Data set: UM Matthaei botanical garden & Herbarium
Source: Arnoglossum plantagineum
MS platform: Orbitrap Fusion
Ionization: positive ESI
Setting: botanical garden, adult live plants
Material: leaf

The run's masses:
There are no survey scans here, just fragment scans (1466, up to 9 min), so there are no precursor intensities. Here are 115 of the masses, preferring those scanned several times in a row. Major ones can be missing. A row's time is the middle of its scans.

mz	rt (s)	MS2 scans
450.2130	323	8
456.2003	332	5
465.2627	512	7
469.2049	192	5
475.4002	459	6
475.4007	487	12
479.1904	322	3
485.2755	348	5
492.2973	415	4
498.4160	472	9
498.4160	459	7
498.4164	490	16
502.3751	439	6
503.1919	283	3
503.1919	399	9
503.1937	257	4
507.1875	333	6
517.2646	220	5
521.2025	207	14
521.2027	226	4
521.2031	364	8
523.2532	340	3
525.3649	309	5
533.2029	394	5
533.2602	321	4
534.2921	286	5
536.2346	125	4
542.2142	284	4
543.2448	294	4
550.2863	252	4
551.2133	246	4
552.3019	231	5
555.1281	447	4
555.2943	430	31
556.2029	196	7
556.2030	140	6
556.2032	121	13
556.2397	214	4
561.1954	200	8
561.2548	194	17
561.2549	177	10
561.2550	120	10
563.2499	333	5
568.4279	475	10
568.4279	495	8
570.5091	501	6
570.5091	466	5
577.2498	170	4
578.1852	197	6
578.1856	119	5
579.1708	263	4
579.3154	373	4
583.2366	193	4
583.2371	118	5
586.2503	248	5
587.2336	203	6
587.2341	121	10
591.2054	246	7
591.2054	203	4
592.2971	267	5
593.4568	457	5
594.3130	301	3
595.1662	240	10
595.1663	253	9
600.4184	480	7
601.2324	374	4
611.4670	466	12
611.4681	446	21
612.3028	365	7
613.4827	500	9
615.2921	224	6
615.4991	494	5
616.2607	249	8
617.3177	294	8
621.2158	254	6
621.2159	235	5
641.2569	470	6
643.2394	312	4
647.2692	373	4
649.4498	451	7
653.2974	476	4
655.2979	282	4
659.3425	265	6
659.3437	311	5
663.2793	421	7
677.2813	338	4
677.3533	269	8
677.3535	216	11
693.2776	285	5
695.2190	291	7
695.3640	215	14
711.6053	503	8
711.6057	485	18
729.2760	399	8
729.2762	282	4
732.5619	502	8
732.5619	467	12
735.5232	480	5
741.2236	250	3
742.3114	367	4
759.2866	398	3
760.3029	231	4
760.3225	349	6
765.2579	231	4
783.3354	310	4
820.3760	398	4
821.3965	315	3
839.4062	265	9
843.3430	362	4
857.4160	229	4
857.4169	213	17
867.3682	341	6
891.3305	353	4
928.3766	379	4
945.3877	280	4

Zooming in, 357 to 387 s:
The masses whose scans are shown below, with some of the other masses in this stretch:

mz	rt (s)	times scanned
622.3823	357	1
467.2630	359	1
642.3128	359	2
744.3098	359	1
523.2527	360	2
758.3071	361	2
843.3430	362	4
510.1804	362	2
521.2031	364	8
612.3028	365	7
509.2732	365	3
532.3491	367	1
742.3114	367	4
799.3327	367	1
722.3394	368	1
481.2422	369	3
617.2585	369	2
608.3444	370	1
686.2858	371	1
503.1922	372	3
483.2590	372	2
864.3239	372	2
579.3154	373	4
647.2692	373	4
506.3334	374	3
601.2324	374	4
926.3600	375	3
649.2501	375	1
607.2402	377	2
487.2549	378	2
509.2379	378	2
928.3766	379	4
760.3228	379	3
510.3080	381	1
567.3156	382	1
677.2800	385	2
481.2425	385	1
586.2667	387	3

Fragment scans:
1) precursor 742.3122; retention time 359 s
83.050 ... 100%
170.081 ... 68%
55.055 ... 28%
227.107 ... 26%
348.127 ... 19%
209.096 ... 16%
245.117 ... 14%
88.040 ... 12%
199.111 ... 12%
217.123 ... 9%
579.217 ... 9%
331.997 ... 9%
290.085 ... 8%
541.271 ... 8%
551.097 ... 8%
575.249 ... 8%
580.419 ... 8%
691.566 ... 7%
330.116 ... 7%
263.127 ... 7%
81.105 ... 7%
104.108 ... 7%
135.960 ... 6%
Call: Tentative formulas, best first: C31H52NO19+, score 0.61. Assuming C31H52NO19+: fragment formulas: 575.249 C30H39O11+, 348.127 C14H22NO9+, 263.127 C15H19O4+, 245.117 C15H17O3+, 227.107 C15H15O2+, 217.123 C14H17O2+, 209.096 C15H13O+, 199.111 C14H15O+, 170.081 C8H12NO3+, 83.050 C5H7O+, 55.055 C4H7+.

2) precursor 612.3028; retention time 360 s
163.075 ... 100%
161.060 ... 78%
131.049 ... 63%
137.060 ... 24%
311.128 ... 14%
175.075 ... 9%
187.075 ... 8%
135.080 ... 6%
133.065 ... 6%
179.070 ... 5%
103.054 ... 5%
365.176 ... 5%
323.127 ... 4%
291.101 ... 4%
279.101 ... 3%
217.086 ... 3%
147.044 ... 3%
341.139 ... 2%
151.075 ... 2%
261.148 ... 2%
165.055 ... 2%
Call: Ion C30H46NO12+, likely [M+NH4]+ of C30H42O12; structure open.
Assigned peaks: 103.054: C8H7+; 131.049: C9H7O+; 133.065: C9H9O+; 135.080: C9H11O+; 137.060: C8H9O2+; 161.060: C10H9O2+; 163.075: C10H11O2+; 175.075: C11H11O2+; 179.070: C10H11O3+; 187.075: C12H11O2+; 311.128: C19H19O4+

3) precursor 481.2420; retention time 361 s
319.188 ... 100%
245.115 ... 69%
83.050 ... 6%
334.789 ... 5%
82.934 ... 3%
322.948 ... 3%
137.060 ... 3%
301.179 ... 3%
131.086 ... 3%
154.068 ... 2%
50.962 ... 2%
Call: Tentative formulas, best first: C23H38NaO9+, score 0.08. Neutral losses: C6H10O5 to 319.188. Fragments with one fitting formula: 83.050 C5H7O+.

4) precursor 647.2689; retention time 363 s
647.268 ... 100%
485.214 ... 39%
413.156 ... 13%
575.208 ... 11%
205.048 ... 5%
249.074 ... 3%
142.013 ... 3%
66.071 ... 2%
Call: Ion C31H44NaO13+, likely [M+Na]+ of C31H44O13; structure open.
Assigned peaks: 205.048: C9H10NaO4+; 249.074: C11H14NaO5+; 413.156: C21H26NaO7+; 485.214: C25H34NaO8+; 575.208: C27H36NaO12+; 647.268: C31H44NaO13+ (precursor)

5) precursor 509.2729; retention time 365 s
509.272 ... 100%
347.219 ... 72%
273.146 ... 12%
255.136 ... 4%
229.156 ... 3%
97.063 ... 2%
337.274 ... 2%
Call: Ion C25H42NaO9+, likely [M+Na]+ of C25H42O9; structure open.
Assigned peaks: 229.156: C14H22NaO+; 255.136: C15H20NaO2+; 273.146: C15H22NaO3+; 347.219: C19H32NaO4+; 509.272: C25H42NaO9+ (precursor)

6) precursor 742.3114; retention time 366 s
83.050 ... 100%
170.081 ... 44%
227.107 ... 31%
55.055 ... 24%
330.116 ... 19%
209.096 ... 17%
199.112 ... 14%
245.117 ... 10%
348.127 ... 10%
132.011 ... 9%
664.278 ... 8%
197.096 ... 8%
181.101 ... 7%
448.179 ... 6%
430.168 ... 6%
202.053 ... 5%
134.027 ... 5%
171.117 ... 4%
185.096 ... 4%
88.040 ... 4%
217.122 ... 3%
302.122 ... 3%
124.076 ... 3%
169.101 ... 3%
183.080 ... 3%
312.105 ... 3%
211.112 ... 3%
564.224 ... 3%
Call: Fragments with one fitting formula: 83.050 C5H7O+, 55.055 C4H7+.

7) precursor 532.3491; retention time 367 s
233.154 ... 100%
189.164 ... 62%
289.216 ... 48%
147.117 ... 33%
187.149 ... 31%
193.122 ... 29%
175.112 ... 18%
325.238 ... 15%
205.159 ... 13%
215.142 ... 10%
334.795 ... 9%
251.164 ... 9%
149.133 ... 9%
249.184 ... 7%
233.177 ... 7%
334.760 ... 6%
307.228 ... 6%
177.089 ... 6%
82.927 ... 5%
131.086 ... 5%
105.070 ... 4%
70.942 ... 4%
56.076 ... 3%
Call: Tentative formulas, best first: C27H50NO9+, score 0.54. Assuming C27H50NO9+: peaks explained: 325.238 C19H33O4+, 307.228 C19H31O3+, 289.216 C19H29O2+, 251.164 C15H23O3+, 249.184 C16H25O2+, 233.154 C15H21O2+, 215.142 C15H19O+, 205.159 C14H21O+, 193.122 C12H17O2+, 189.164 C14H21+, 187.149 C14H19+, 175.112 C12H15O+, 149.133 C11H17+, 147.117 C11H15+, 131.086 C10H11+, 105.070 C8H9+.

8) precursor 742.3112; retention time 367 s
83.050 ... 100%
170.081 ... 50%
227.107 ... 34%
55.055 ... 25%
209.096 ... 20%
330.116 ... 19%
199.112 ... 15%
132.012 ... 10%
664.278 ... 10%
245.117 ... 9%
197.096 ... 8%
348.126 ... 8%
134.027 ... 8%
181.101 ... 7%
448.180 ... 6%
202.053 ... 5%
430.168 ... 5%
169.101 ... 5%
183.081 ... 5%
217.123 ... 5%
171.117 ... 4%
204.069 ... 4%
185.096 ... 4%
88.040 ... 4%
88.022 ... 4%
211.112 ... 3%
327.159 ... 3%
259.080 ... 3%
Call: Fragments with one fitting formula: 83.050 C5H7O+, 55.055 C4H7+.

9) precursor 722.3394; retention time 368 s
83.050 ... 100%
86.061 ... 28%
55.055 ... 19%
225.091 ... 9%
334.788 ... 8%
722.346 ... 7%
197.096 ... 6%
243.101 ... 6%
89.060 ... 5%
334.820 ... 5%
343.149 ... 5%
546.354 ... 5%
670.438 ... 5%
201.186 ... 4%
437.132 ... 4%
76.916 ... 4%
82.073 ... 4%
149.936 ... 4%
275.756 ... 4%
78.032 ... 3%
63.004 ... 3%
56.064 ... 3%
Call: Tentative formulas, best first: C36H52NO14+, score 0.44. Fragments with one fitting formula: 89.060 C4H9O2+, 86.061 C4H8NO+, 83.050 C5H7O+, 55.055 C4H7+.

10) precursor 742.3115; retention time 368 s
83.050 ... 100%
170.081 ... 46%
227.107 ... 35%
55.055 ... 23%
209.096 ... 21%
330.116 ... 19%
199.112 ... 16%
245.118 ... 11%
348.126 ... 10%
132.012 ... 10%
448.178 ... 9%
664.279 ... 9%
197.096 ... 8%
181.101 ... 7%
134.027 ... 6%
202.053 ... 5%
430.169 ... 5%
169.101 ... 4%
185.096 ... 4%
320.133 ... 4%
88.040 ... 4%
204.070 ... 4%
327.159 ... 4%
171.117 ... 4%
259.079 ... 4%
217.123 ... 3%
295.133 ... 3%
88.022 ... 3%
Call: Fragments with one fitting formula: 83.050 C5H7O+, 55.055 C4H7+.

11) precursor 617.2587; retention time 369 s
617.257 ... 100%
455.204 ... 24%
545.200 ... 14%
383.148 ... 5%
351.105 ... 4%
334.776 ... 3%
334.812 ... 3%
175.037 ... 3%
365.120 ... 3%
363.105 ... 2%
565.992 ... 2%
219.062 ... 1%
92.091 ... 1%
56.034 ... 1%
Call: Elutes with scan 2, and the two masses fit one molecule, C30H42O12, as [M+NH4]+ there and [M+Na]+ here. So this ion is probably C30H42NaO12+.
Assigned peaks: 175.037: C8H8NaO3+; 219.062: C10H12NaO4+; 351.105: C15H20NaO8+; 363.105: C16H20NaO8+; 365.120: C16H22NaO8+; 455.204: C24H32NaO7+; 617.257: C30H42NaO12+ (precursor)

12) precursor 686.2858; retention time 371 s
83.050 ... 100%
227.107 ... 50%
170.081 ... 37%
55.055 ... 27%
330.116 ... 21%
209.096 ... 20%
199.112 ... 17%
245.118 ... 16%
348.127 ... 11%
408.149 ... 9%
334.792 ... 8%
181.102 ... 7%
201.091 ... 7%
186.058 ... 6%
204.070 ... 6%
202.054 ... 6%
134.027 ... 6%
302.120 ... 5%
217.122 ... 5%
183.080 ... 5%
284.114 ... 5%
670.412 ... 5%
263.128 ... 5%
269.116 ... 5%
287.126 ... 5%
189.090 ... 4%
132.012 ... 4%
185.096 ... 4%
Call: Fragments with one fitting formula: 170.081 C8H12NO3+, 83.050 C5H7O+, 55.055 C4H7+.

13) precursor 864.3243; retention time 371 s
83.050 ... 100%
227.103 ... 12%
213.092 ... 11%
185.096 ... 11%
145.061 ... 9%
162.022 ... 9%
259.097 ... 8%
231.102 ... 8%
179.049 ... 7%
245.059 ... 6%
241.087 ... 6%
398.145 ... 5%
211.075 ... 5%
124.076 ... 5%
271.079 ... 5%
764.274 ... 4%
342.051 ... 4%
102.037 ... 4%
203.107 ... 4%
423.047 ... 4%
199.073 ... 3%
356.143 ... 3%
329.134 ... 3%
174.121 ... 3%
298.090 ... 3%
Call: Fragments with one fitting formula: 145.061 C5H9N2O3+, 124.076 C7H10NO+, 83.050 C5H7O+.

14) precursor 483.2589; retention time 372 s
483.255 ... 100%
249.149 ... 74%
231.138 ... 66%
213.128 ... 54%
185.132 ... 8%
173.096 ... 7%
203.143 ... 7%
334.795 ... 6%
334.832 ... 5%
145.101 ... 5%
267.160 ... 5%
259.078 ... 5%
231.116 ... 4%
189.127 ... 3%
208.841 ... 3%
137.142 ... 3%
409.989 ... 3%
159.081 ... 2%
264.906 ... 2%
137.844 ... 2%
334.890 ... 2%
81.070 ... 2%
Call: Tentative formulas, best first: C25H39O9+, score 0.67. The first would be C25H38O9 as [M+H]+. Assuming C25H39O9+: assigned product ions: 267.160 C15H23O4+, 249.149 C15H21O3+, 231.138 C15H19O2+, 213.128 C15H17O+, 203.143 C14H19O+, 189.127 C13H17O+, 185.132 C14H17+, 173.096 C12H13O+, 145.101 C11H13+.

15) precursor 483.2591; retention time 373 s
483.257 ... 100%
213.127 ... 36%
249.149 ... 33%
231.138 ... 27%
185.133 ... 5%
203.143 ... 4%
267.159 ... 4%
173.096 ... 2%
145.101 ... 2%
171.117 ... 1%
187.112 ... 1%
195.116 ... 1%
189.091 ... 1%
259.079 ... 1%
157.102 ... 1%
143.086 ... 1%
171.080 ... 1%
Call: Best ion formula, uncertain: C25H39O9+.
Assigned peaks: 145.101: C11H13+; 173.096: C12H13O+; 185.133: C14H17+; 203.143: C14H19O+; 213.127: C15H17O+; 231.138: C15H19O2+; 249.149: C15H21O3+; 267.159: C15H23O4+; 483.257: C25H39O9+ (precursor)

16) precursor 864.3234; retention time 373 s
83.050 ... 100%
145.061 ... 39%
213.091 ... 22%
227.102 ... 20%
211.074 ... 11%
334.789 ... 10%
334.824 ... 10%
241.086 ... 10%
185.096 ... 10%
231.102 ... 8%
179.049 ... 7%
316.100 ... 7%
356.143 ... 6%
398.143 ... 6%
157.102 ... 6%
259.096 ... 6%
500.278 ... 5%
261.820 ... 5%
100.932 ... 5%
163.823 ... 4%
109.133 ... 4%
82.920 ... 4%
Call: Fragments with one fitting formula: 157.102 C12H13+, 145.061 C5H9N2O3+, 83.050 C5H7O+.

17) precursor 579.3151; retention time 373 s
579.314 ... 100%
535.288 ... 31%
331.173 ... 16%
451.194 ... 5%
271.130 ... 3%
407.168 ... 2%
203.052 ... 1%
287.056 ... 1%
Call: Tentative formulas, best first: C29H48NaO10+, score 0.28.

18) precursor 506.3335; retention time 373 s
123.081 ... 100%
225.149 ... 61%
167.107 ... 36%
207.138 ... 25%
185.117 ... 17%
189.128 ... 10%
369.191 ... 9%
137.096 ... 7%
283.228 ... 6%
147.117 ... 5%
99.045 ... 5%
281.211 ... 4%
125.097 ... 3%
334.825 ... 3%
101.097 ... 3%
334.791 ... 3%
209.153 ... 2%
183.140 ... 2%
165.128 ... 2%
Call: Tentative formulas, best first: C25H48NO9+, score 0.42. Fragments with one fitting formula: 147.117 C11H15+, 123.081 C8H11O+.

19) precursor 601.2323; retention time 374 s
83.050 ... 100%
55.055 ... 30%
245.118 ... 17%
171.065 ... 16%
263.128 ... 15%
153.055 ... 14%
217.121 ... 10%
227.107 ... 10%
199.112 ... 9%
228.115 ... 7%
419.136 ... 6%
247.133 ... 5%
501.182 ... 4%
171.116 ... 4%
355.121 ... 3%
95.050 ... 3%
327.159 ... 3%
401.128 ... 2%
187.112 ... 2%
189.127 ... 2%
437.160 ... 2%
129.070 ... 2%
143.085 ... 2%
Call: Tentative formulas, best first: C24H41O17+, score 0.65. Assuming C24H41O17+: peaks explained: 501.182 C19H33O15+, 263.128 C15H19O4+, 247.133 C15H19O3+, 245.118 C15H17O3+, 227.107 C15H15O2+, 217.121 C14H17O2+, 199.112 C14H15O+, 171.065 C8H11O4+, 153.055 C8H9O3+, 83.050 C5H7O+, 55.055 C4H7+.

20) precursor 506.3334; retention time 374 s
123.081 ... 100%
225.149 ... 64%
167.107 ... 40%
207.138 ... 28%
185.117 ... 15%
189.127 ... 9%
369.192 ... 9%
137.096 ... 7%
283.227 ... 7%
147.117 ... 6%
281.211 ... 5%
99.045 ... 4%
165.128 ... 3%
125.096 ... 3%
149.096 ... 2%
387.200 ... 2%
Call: Tentative formulas, best first: C25H48NO9+, score 0.60. The first would be C25H44O9 as [M+NH4]+. Assuming C25H48NO9+: fragments: 283.227 C17H31O3+, 281.211 C17H29O3+, 225.149 C13H21O3+, 207.138 C13H19O2+, 189.127 C13H17O+, 185.117 C10H17O3+, 167.107 C10H15O2+, 147.117 C11H15+, 137.096 C9H13O+, 123.081 C8H11O+.

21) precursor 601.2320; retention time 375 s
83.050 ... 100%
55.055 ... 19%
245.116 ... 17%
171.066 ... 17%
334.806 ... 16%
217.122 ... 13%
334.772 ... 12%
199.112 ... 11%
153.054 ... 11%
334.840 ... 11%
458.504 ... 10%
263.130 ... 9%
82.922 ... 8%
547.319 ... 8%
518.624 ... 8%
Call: Tentative formulas, best first: C24H41O17+, score 0.35. Fragments with one fitting formula: 83.050 C5H7O+, 55.055 C4H7+.

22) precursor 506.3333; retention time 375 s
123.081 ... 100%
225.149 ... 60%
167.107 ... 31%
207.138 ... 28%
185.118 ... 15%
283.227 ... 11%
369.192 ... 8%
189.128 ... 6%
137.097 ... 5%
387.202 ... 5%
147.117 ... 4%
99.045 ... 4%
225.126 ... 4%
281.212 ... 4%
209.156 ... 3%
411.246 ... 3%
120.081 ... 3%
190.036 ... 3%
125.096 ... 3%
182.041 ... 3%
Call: Tentative formulas, best first: C25H48NO9+, score 0.57. Assuming C25H48NO9+: fragment formulas: 283.227 C17H31O3+, 225.149 C13H21O3+, 207.138 C13H19O2+, 189.128 C13H17O+, 185.118 C10H17O3+, 167.107 C10H15O2+, 147.117 C11H15+, 137.097 C9H13O+, 123.081 C8H11O+.

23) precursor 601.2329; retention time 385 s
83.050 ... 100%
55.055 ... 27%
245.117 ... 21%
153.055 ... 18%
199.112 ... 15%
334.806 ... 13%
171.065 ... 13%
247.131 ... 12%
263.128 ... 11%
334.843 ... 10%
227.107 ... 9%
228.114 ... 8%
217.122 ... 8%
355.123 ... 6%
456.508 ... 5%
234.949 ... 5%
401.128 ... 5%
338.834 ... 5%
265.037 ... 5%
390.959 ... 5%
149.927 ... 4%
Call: Tentative formulas, best first: C37H33N2O6+, score 0.10. Fragments with one fitting formula: 153.055 C8H9O3+, 83.050 C5H7O+, 55.055 C4H7+.

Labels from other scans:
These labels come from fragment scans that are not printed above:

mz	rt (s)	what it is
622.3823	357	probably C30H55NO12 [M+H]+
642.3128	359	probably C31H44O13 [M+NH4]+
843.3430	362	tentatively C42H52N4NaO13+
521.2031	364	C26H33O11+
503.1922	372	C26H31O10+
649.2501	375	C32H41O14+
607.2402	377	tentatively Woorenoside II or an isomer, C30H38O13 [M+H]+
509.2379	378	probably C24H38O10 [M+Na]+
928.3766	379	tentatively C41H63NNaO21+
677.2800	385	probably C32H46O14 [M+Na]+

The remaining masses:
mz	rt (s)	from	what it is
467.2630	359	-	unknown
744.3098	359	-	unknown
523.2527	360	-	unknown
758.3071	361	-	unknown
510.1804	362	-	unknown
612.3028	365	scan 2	probably C30H42O12 [M+NH4]+
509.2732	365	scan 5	probably C25H42O9 [M+Na]+
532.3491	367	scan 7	unknown
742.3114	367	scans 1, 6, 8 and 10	unknown
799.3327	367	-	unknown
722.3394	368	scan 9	unknown
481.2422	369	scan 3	unknown
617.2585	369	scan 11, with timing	probably [M+Na]+ of the molecule that gives 612.3028 (C30H42O12)
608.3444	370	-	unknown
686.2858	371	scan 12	unknown
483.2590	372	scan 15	tentatively C25H39O9+
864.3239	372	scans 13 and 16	unknown
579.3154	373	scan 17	unknown
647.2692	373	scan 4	probably C31H44O13 [M+Na]+
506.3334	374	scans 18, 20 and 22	unknown
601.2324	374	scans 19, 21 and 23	unknown
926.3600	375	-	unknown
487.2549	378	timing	probably [M+H]+ of the molecule that gives 509.2379 (C24H38O10)
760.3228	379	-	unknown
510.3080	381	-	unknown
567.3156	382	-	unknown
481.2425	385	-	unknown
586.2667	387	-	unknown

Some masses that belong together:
- At 365 s, 2 masses probably come from one molecule, C30H42O12: 612.3028 [M+NH4]+ and 617.2585 [M+Na]+.
- At 378 s, 2 masses probably come from one molecule, C24H38O10: 509.2379 [M+Na]+ and 487.2549 [M+H]+.